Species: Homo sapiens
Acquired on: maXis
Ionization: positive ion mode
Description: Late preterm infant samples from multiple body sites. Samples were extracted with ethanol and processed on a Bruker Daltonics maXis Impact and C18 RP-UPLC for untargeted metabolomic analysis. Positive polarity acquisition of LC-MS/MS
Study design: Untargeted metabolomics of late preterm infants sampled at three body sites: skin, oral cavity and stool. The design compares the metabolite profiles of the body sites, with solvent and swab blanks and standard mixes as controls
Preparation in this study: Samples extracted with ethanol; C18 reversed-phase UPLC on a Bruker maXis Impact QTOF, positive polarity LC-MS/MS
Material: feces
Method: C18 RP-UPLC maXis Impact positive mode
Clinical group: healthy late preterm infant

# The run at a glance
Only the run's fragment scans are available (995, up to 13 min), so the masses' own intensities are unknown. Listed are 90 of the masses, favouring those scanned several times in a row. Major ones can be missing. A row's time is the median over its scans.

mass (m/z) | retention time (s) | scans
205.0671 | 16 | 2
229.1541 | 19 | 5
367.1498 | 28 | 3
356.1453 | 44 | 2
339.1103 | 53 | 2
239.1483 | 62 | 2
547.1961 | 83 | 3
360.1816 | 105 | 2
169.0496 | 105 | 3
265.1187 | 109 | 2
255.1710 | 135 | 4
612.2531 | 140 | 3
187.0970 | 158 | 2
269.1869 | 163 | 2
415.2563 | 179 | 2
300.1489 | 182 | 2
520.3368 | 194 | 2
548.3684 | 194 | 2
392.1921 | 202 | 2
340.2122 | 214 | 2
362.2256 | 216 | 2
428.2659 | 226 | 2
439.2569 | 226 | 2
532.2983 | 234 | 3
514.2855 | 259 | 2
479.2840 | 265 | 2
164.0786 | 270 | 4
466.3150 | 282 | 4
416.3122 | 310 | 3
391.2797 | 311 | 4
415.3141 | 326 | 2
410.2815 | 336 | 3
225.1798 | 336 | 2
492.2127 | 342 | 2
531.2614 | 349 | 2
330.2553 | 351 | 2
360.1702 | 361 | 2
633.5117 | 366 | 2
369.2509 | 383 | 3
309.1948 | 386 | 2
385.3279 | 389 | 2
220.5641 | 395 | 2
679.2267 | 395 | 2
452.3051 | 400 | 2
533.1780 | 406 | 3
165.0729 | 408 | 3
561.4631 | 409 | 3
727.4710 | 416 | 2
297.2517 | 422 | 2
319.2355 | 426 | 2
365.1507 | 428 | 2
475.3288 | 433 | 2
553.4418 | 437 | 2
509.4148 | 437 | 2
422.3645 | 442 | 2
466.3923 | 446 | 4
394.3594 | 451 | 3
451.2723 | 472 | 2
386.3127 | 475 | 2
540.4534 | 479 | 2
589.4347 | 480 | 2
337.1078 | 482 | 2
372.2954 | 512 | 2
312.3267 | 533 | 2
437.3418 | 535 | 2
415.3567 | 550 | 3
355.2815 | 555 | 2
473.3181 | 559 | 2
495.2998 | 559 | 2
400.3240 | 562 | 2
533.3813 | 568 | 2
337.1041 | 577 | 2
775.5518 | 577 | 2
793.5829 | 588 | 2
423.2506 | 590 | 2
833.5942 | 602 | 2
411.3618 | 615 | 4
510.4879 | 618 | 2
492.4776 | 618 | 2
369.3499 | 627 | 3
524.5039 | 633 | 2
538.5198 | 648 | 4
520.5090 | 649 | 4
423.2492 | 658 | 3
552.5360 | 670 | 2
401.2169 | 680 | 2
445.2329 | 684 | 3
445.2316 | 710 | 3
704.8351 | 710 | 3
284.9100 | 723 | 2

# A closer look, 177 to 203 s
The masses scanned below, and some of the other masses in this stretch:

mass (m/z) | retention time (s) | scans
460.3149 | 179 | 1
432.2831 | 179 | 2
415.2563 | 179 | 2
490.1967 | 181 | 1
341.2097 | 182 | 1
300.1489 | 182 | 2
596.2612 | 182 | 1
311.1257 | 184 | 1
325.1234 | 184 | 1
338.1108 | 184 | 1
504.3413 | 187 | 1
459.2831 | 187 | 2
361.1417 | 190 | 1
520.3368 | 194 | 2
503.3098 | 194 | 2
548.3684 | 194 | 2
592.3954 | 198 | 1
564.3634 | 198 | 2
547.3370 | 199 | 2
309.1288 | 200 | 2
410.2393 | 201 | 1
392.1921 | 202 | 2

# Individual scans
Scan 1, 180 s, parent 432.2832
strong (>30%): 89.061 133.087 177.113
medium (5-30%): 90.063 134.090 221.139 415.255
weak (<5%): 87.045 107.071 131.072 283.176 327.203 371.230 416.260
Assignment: [M+NH4]+ of C18H38O10, probably Nonaethylene glycol, OCCOCCOCCOCCOCCOCCOCCOCCOCCO.
Candidates for C18H38O10 [M+NH4]+, with the chance of each:
- Nonaethylene glycol, OCCOCCOCCOCCOCCOCCOCCOCCOCCO, p=88%
- not listed, p=12%
Annotated peaks:
- m/z 89.061 C4H9O2+
- m/z 133.087 C6H13O3+
- m/z 177.113 C8H17O4+
- m/z 221.139 C10H21O5+
- m/z 415.255 C18H39O10+ (loss of NH3)

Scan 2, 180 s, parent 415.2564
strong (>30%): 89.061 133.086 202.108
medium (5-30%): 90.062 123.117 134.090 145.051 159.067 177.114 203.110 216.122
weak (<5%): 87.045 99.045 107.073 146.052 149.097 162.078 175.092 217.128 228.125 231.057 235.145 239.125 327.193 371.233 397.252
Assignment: Elutes with scan 1, and together they fit one molecule, C18H38O10, as [M+NH4]+ there and [M+H]+ here. [M+H]+ of C18H38O10, probably Nonaethylene glycol, OCCOCCOCCOCCOCCOCCOCCOCCOCCO. Class: Organooxygen compounds.
Candidates for C18H38O10 [M+H]+, with the chance of each:
- Nonaethylene glycol, OCCOCCOCCOCCOCCOCCOCCOCCOCCO, p=78%
- not listed, p=22%
Annotated peaks:
- m/z 89.061 C4H9O2+
- m/z 123.117 C9H15+
- m/z 133.086 C6H13O3+
- m/z 145.051 C6H9O4+
- m/z 159.067 C7H11O4+
- m/z 177.114 C8H17O4+

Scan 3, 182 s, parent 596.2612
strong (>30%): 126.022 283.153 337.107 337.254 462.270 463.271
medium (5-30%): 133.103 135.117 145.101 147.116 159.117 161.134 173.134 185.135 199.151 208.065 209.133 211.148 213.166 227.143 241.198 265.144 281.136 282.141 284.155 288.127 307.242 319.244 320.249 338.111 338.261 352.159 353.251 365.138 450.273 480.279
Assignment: Tentatively 3-Sulfocholyltaurine, CC(CCC(=O)NCCS(=O)(=O)O)C1CCC2C3C(O)CC4CC(OS(=O)(=O)O)CCC4(C)C3CC(O)C12C or a related isomer (C26H45NO10S2, [M+H]+). Class: Steroids and steroid derivatives.
Candidates for C26H45NO10S2 [M+H]+, with the chance of each:
- 3-Sulfocholyltaurine, CC(CCC(=O)NCCS(=O)(=O)O)C1CCC2C3C(O)CC4CC(OS(=O)(=O)O)CCC4(C)C3CC(O)C12C, p=33%
- CC(CCC(=O)NCCS(=O)(=O)O)C1CCC2C3C(OS(=O)(=O)O)CC4CC(O)CCC4(C)C3CC(O)C12C, p=13%
- CC(CCC(=O)NCCS(=O)(=O)O)C1CCC2C3C(OS(=O)(=O)O)C(O)C4CC(O)CCC4(C)C3CCC12C, p=6%
- not listed, p=48%
Annotated peaks:
- m/z 126.022 C2H8NO3S+
- m/z 133.103 C7H17S+
- m/z 135.117 C10H15+
- m/z 145.101 C11H13+
- m/z 147.116 C11H15+
- m/z 159.117 C12H15+
- m/z 185.135 C11H21S+
- m/z 199.151 C12H23S+
- m/z 208.065 C7H14NO4S+
- m/z 211.148 C16H19+
- m/z 213.166 C13H25S+
- m/z 241.198 C15H29S+

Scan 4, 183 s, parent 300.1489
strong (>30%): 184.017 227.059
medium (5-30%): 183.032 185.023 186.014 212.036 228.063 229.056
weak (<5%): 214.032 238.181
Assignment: Level 2: Metoclopramide | C14H22ClN3O2 | [M+H]+ | CCN(CC)CCNC(=O)c1cc(Cl)c(N)cc1OC Isomers are not excluded.
Annotated peaks:
- m/z 183.032 C8H8ClN2O+ (loss of C6H15NO)
- m/z 184.017 C8H7ClNO2+ (loss of C6H16N2)
- m/z 227.059 C10H12ClN2O2+ (loss of C4H11N)

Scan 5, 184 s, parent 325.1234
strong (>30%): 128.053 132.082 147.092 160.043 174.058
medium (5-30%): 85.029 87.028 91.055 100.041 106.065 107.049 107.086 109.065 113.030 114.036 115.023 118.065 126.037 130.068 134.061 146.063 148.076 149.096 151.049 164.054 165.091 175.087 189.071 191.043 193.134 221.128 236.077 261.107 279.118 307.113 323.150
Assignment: Composition C15H21N2O4S+; not identified further.
Annotated peaks:
- m/z 85.029 C4H5O2+
- m/z 87.028 C4H7S+
- m/z 91.055 C7H7+
- m/z 100.041 C4H6NO2+
- m/z 106.065 C7H8N+
- m/z 107.049 C7H7O+
- m/z 107.086 C8H11+
- m/z 109.065 C7H9O+
- m/z 114.036 C5H8NS+
- m/z 118.065 C8H8N+
- m/z 126.037 C6H8NS+ (loss of C9H13NO4)
- m/z 128.053 C6H10NS+ (loss of C9H11NO4)
- m/z 130.068 C6H12NS+ (loss of C9H9NO4)
- m/z 132.082 C9H10N+ (loss of C6H11NO4S)
- m/z 134.061 C8H8NO+ (loss of C7H13NO3S)
- m/z 146.063 C6H12NOS+ (loss of C9H9NO3)
- m/z 147.092 C9H11N2+ (loss of C6H10O4S)
- m/z 148.076 C9H10NO+ (loss of C6H11NO3S)
- m/z 151.049 C7H7N2O2+ (loss of C8H14O2S)
- m/z 160.043 C6H10NO2S+ (loss of C9H11NO2)
- m/z 164.054 C9H10NS+ (loss of C6H11NO4)
- m/z 165.091 C10H13O2+ (loss of C5H8N2O2S)
- m/z 174.058 C7H12NO2S+ (loss of C8H9NO2)
- m/z 175.087 C10H11N2O+ (loss of C5H10O3S)
- m/z 189.071 C7H13N2O2S+ (loss of C8H8O2)
- m/z 191.043 C9H7N2O3+ (loss of C6H14OS)
- m/z 193.134 C11H17N2O+ (loss of C4H4O3S)
- m/z 221.128 C12H17N2O2+ (loss of C3H4O2S)
- m/z 261.107 C14H17N2OS+ (loss of CH2O2 + H2O)
- m/z 279.118 C14H19N2O2S+ (loss of CH2O2)
- m/z 307.113 C15H19N2O3S+ (loss of H2O)

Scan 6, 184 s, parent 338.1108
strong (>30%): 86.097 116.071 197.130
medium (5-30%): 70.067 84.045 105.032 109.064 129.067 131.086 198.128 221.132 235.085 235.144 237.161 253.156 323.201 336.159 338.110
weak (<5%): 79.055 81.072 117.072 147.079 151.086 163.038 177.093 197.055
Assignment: Low-mass fragments fit 116.071 C5H10NO2+, 86.097 C5H12N+, 84.045 C4H6NO+. Possible markers: 86.097 (leucine or isoleucine immonium), 84.045 (glutamate or glutamine fragment).

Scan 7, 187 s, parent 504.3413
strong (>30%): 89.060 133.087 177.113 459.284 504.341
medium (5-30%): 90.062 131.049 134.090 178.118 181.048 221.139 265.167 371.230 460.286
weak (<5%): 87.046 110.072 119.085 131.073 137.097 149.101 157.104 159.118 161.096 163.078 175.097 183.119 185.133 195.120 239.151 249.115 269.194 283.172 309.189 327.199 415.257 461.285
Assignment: Tentatively CCOCCOCCOCCOCCOCCOCCOCCOCCOCCOCCO (C22H46O11, [M+NH4]+). Class: Organooxygen compounds.
Candidates for C22H46O11 [M+NH4]+, with the chance of each:
- CCOCCOCCOCCOCCOCCOCCOCCOCCOCCOCCO, p=61%
- OCCOCCOCCOCCOCCCCOCCOCCOCCOCCOCCO, p=3%
- not listed, p=36%
Annotated peaks:
- m/z 89.060 C4H9O2+
- m/z 119.085 C9H11+
- m/z 131.049 C9H7O+
- m/z 133.087 C6H13O3+
- m/z 159.118 C12H15+
- m/z 177.113 C8H17O4+
- m/z 181.048 C9H9O4+
- m/z 221.139 C10H21O5+
- m/z 459.284 C20H43O11+ (loss of C2H7N)
- m/z 504.341 C22H50NO11+ (precursor)

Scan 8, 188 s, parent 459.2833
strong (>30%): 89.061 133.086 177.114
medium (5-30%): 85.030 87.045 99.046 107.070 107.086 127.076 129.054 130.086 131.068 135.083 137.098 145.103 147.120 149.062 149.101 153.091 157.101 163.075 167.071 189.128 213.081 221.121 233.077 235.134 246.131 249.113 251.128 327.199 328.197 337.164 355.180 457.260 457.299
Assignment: [M+H]+ of C20H42O11, probably decaethylene glycol, OCCOCCOCCOCCOCCOCCOCCOCCOCCOCCO.
Candidates for C20H42O11 [M+H]+, with the chance of each:
- decaethylene glycol, OCCOCCOCCOCCOCCOCCOCCOCCOCCOCCO, p=81%
- not listed, p=19%
Annotated peaks:
- m/z 85.030 C4H5O2+
- m/z 87.045 C4H7O2+
- m/z 89.061 C4H9O2+
- m/z 99.046 C5H7O2+
- m/z 107.070 C4H11O3+
- m/z 107.086 C8H11+
- m/z 127.076 C7H11O2+
- m/z 129.054 C6H9O3+
- m/z 133.086 C6H13O3+
- m/z 145.103 C11H13+
- m/z 153.091 C9H13O2+
- m/z 157.101 C12H13+
- m/z 163.075 C10H11O2+
- m/z 167.071 C9H11O3+
- m/z 177.114 C8H17O4+
- m/z 189.128 C13H17O+
- m/z 235.134 C14H19O3+
- m/z 249.113 C14H17O4+
- m/z 251.128 C14H19O4+
- m/z 327.199 C14H31O8+ (loss of C6H12O3)

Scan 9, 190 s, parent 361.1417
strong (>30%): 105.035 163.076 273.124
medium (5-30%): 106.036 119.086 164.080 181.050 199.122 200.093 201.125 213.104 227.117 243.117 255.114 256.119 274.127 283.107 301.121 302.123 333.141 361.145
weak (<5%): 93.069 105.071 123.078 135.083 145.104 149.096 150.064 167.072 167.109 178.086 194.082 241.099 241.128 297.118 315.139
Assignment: Likely formula C18H20N2O6 ([M+H]+, ion C18H21N2O6+). This scan alone may not settle the call.
Candidates for C18H20N2O6 [M+H]+, with the chance of each:
- CC1=C(CCC(=O)O)C(=Cc2[nH]c(C=O)c(C)c2CCC(=O)O)NC1=O (in silico), p=7%
- Cc1c(-c2[nH]c(C=O)c(CCC(=O)O)c2C)[nH]c(C=O)c1CCC(=O)O (in silico), p=3%
- Cc1c(C=O)[nH]c(-c2[nH]c(C=O)c(C)c2CCC(=O)O)c1CCC(=O)O (in silico), p=3%
- not listed, p=87%
Annotated peaks:
- m/z 105.035 C7H5O+
- m/z 105.071 C8H9+
- m/z 119.086 C9H11+
- m/z 123.078 C3H11N2O3+
- m/z 149.096 C10H13O+
- m/z 163.076 C10H11O2+ (loss of C8H10N2O4)
- m/z 178.086 C10H12NO2+ (loss of C8H9NO4)
- m/z 181.050 C9H9O4+ (loss of C9H12N2O2)
- m/z 194.082 C10H12NO3+ (loss of C8H9NO3)
- m/z 199.122 C13H15N2+ (loss of C5H6O6)
- m/z 200.093 C9H14NO4+ (loss of C9H7NO2)
- m/z 213.104 C13H13N2O+ (loss of C5H8O5)
- m/z 227.117 C14H15N2O+ (loss of C4H6O5)
- m/z 255.114 C15H15N2O2+ (loss of C3H6O4)
- m/z 273.124 C15H17N2O3+ (loss of C3H4O3)
- m/z 283.107 C16H15N2O3+ (loss of C2H6O3)
- m/z 301.121 C16H17N2O4+ (loss of C2H4O2)
- m/z 333.141 C17H21N2O5+ (loss of CO)

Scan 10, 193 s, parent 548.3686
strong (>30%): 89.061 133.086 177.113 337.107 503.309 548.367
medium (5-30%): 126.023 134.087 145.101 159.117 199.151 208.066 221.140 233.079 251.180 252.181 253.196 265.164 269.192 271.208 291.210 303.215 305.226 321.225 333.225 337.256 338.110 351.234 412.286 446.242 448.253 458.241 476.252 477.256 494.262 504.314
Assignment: Likely formula C24H50O12 ([M+NH4]+, ion C24H54NO12+). This scan alone may not settle the call.
Candidates for C24H50O12 [M+NH4]+, with the chance of each:
- CCOCCOCCOCCOCCOCCOCCOCCOCCOCCOCCOCCO (in silico), p=11%
- not listed, p=89%
Annotated peaks:
- m/z 89.061 C4H9O2+
- m/z 133.086 C6H13O3+
- m/z 145.101 C11H13+
- m/z 159.117 C12H15+
- m/z 177.113 C8H17O4+
- m/z 221.140 C10H21O5+
- m/z 233.079 C13H13O4+
- m/z 251.180 C19H23+
- m/z 252.181 C11H26NO5+
- m/z 253.196 C19H25+
- m/z 265.164 C12H25O6+
- m/z 269.192 C19H25O+
- m/z 271.208 C19H27O+
- m/z 291.210 C22H27+
- m/z 337.256 C17H37O6+
- m/z 412.286 C19H42NO8+ (loss of C5H12O4)
- m/z 503.309 C22H47O12+ (loss of C2H7N)
- m/z 548.367 C24H54NO12+ (precursor)

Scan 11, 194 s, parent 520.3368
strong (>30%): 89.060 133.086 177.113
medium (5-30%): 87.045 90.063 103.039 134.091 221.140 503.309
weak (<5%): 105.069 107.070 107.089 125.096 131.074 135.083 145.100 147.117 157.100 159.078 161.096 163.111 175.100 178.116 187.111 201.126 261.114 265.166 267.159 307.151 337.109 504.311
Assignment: [M+NH4]+ of C22H46O12, probably undecaethylene glycol, OCCOCCOCCOCCOCCOCCOCCOCCOCCOCCOCCO.
Candidates for C22H46O12 [M+NH4]+, with the chance of each:
- undecaethylene glycol, OCCOCCOCCOCCOCCOCCOCCOCCOCCOCCOCCO, p=83%
- not listed, p=17%
Annotated peaks:
- m/z 87.045 C4H7O2+
- m/z 89.060 C4H9O2+
- m/z 103.039 C4H7O3+
- m/z 107.070 C4H11O3+
- m/z 133.086 C6H13O3+
- m/z 177.113 C8H17O4+
- m/z 221.140 C10H21O5+
- m/z 503.309 C22H47O12+ (loss of NH3)

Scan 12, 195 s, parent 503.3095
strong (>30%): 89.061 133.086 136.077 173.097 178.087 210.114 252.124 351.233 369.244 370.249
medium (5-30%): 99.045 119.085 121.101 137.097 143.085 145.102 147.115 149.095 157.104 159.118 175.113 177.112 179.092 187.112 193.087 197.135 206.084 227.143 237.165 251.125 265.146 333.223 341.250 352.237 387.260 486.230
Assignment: Comes out with scan 11, and the two masses fit one molecule, C22H46O12, as [M+NH4]+ there and [M+H]+ here. So this ion is probably C22H47O12+.
Annotated peaks:
- m/z 89.061 C4H9O2+
- m/z 99.045 C5H7O2+
- m/z 119.085 C9H11+
- m/z 121.101 C9H13+
- m/z 133.086 C6H13O3+
- m/z 137.097 C9H13O+
- m/z 143.085 C11H11+
- m/z 145.102 C11H13+
- m/z 147.115 C11H15+
- m/z 149.095 C10H13O+
- m/z 159.118 C12H15+
- m/z 173.097 C12H13O+
- m/z 175.113 C12H15O+
- m/z 177.112 C8H17O4+
- m/z 187.112 C13H15O+
- m/z 193.087 C11H13O3+
- m/z 227.143 C16H19O+
- m/z 237.165 C18H21+
- m/z 251.125 C14H19O4+
- m/z 265.146 C15H21O4+
- m/z 351.233 C17H35O7+ (loss of C5H12O5)
- m/z 369.244 C17H37O8+ (loss of C5H10O4)

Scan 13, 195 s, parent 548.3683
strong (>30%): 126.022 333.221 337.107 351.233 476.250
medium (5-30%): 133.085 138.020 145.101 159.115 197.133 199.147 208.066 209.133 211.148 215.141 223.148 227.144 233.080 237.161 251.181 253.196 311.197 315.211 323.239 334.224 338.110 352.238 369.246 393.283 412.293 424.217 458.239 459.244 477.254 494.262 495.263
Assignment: Ion formula probably C24H54NO12+. This scan alone may not settle the call. Much of the strong signal is not assigned to this ion.

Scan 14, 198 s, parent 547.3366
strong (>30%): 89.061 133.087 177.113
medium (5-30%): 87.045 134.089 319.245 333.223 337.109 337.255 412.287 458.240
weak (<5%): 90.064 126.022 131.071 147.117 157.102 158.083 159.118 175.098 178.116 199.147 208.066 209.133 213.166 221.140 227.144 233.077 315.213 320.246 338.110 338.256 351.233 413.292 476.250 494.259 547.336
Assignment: [M+H]+ of C24H50O13, probably dodecaethylene glycol, OCCOCCOCCOCCOCCOCCOCCOCCOCCOCCOCCOCCO.
Candidates for C24H50O13 [M+H]+, with the chance of each:
- dodecaethylene glycol, OCCOCCOCCOCCOCCOCCOCCOCCOCCOCCOCCOCCO, p=74%
- not listed, p=26%
Annotated peaks:
- m/z 87.045 C4H7O2+
- m/z 89.061 C4H9O2+
- m/z 133.087 C6H13O3+
- m/z 175.098 C8H15O4+
- m/z 177.113 C8H17O4+
- m/z 209.133 C16H17+
- m/z 221.140 C10H21O5+
- m/z 227.144 C16H19O+
- m/z 319.245 C17H35O5+
- m/z 337.255 C17H37O6+
- m/z 547.336 C24H51O13+ (precursor)

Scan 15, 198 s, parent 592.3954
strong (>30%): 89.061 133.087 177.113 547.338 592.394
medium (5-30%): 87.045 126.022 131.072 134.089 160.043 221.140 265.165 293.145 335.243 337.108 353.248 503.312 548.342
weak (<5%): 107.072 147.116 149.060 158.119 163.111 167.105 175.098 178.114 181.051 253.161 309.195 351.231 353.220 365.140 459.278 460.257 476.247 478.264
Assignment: Ion formula probably C26H58NO13+. Class: Organooxygen compounds. This scan alone may not settle the call.
Candidates for C26H54O13 [M+NH4]+, with the chance of each:
- CCOCCOCCOCCOCCOCCOCCOCCOCCOCCOCCOCCOCCO, p=27%
- OCCOCCOCCOCCOCCOCCCCOCCOCCOCCOCCOCCOCCO, p=3%
- not listed, p=70%
Annotated peaks:
- m/z 87.045 C4H7O2+
- m/z 89.061 C4H9O2+
- m/z 131.072 C6H11O3+
- m/z 133.087 C6H13O3+
- m/z 158.119 C8H16NO2+
- m/z 175.098 C8H15O4+
- m/z 177.113 C8H17O4+
- m/z 221.140 C10H21O5+
- m/z 265.165 C12H25O6+
- m/z 547.338 C24H51O13+ (loss of C2H7N)
- m/z 592.394 C26H58NO13+ (precursor)

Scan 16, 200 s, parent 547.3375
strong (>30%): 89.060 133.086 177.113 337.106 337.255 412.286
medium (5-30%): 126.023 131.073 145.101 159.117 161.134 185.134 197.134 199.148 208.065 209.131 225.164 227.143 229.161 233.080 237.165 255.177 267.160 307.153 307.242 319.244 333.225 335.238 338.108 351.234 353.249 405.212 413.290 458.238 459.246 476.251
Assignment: [M+H]+ of C24H50O13, probably dodecaethylene glycol, OCCOCCOCCOCCOCCOCCOCCOCCOCCOCCOCCOCCO. This scan alone may not settle the call.
Candidates for C24H50O13 [M+H]+, with the chance of each:
- dodecaethylene glycol, OCCOCCOCCOCCOCCOCCOCCOCCOCCOCCOCCOCCO, p=76%
- OCCOCCOCCOCCOCCOCCCCOCCOCCOCCOCCOCCOO, p=6%
- not listed, p=18%
Annotated peaks:
- m/z 89.060 C4H9O2+
- m/z 133.086 C6H13O3+
- m/z 145.101 C11H13+
- m/z 159.117 C12H15+
- m/z 161.134 C12H17+
- m/z 177.113 C8H17O4+
- m/z 185.134 C14H17+
- m/z 197.134 C15H17+
- m/z 199.148 C15H19+
- m/z 209.131 C16H17+
- m/z 225.164 C17H21+
- m/z 227.143 C16H19O+
- m/z 229.161 C16H21O+
- m/z 233.080 C13H13O4+
- m/z 237.165 C18H21+
- m/z 267.160 C15H23O4+
- m/z 319.244 C17H35O5+
- m/z 337.255 C17H37O6+
- m/z 351.234 C17H35O7+ (loss of C7H16O6)
- m/z 353.249 C17H37O7+ (loss of C7H14O6)
- m/z 459.246 C19H39O12+ (loss of C5H12O)

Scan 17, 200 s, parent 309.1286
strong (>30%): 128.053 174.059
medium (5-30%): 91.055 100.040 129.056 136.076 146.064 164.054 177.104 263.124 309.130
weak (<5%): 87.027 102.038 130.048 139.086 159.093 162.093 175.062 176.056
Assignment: [M+H]+ of C15H20N2O3S, probably benzylpenilloic acid, CC1(C)SC(CNC(=O)Cc2ccccc2)NC1C(=O)O.
Candidates for C15H20N2O3S [M+H]+, with the chance of each:
- benzylpenilloic acid, CC1(C)SC(CNC(=O)Cc2ccccc2)NC1C(=O)O, p=78%
- not listed, p=22%
Annotated peaks:
- m/z 87.027 C4H7S+
- m/z 91.055 C7H7+ benzyl/tropylium
- m/z 100.040 C4H6NO2+
- m/z 128.053 C6H10NS+ (loss of C9H11NO3)
- m/z 136.076 C8H10NO+ (loss of C7H11NO2S)
- m/z 146.064 C6H12NOS+ (loss of C9H9NO2)
- m/z 164.054 C9H10NS+ (loss of C6H11NO3)
- m/z 174.059 C7H12NO2S+ (loss of C8H9NO)
- m/z 263.124 C14H19N2OS+ (loss of CH2O2)
- m/z 309.130 C15H21N2O3S+ (precursor)

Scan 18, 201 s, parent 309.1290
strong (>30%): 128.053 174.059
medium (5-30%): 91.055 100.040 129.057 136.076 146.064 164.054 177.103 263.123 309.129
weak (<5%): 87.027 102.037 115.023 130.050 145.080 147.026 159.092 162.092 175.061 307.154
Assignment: [M+H]+ of C15H20N2O3S, probably benzylpenilloic acid, CC1(C)SC(CNC(=O)Cc2ccccc2)NC1C(=O)O. Class: Carboxylic acids and derivatives.
Candidates for C15H20N2O3S [M+H]+, with the chance of each:
- benzylpenilloic acid, CC1(C)SC(CNC(=O)Cc2ccccc2)NC1C(=O)O, p=78%
- not listed, p=22%
Annotated peaks:
- m/z 91.055 C7H7+ benzyl/tropylium
- m/z 100.040 C4H6NO2+
- m/z 128.053 C6H10NS+ (loss of C9H11NO3)
- m/z 136.076 C8H10NO+ (loss of C7H11NO2S)
- m/z 146.064 C6H12NOS+ (loss of C9H9NO2)
- m/z 164.054 C9H10NS+ (loss of C6H11NO3)
- m/z 174.059 C7H12NO2S+ (loss of C8H9NO)
- m/z 263.123 C14H19N2OS+ (loss of CH2O2)
- m/z 309.129 C15H21N2O3S+ (precursor)

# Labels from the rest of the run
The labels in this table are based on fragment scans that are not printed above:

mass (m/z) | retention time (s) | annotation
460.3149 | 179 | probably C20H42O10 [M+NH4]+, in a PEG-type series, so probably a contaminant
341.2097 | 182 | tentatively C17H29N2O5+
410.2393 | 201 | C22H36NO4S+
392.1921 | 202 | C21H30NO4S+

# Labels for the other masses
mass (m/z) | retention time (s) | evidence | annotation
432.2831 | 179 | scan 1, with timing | probably [M+NH4]+ of the molecule that gives 415.2563 (likely Nonaethylene glycol), usually a lab contaminant
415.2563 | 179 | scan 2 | likely Nonaethylene glycol, C18H38O10 [M+H]+, usually a lab contaminant
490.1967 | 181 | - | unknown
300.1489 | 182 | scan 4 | putatively Metoclopramide, C14H22ClN3O2 [M+H]+
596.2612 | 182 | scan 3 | tentatively 3-Sulfocholyltaurine or an isomer, C26H45NO10S2 [M+H]+
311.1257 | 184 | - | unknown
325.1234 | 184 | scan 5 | C15H21N2O4S+
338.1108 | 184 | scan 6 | unknown
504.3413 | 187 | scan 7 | tentatively CCOCCOCCOCCOCCOCCOCCOCCOCCOCCOCCO, C22H46O11 [M+NH4]+, usually a lab contaminant
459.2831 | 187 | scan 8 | likely decaethylene glycol, C20H42O11 [M+H]+, usually a lab contaminant
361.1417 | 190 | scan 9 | probably C18H20N2O6 [M+H]+
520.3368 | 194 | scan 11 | likely undecaethylene glycol, C22H46O12 [M+NH4]+, usually a lab contaminant
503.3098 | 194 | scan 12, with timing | probably [M+H]+ of the molecule that gives 520.3368 (likely undecaethylene glycol), usually a lab contaminant
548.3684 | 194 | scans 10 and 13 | probably C24H50O12 [M+NH4]+, in a PEG-type series, so probably a contaminant
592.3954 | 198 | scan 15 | tentatively C26H58NO13+, in a PEG-type series, so probably a contaminant
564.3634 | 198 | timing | probably [M+NH4]+ of the molecule that gives 547.3370 (likely dodecaethylene glycol), usually a lab contaminant
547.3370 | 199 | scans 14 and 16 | likely dodecaethylene glycol, C24H50O13 [M+H]+, usually a lab contaminant
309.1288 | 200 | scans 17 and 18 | likely benzylpenilloic acid, C15H20N2O3S [M+H]+

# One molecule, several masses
- At 179 s, 2 masses probably come from one molecule, likely Nonaethylene glycol (C18H38O10), usually a lab contaminant: 415.2563 [M+H]+ and 432.2831 [M+NH4]+.
- At 194 s, 2 masses probably come from one molecule, likely undecaethylene glycol (C22H46O12), usually a lab contaminant: 520.3368 [M+NH4]+ and 503.3098 [M+H]+.
- At 199 s, 2 masses probably come from one molecule, likely dodecaethylene glycol (C24H50O13), usually a lab contaminant: 547.3370 [M+H]+ and 564.3634 [M+NH4]+.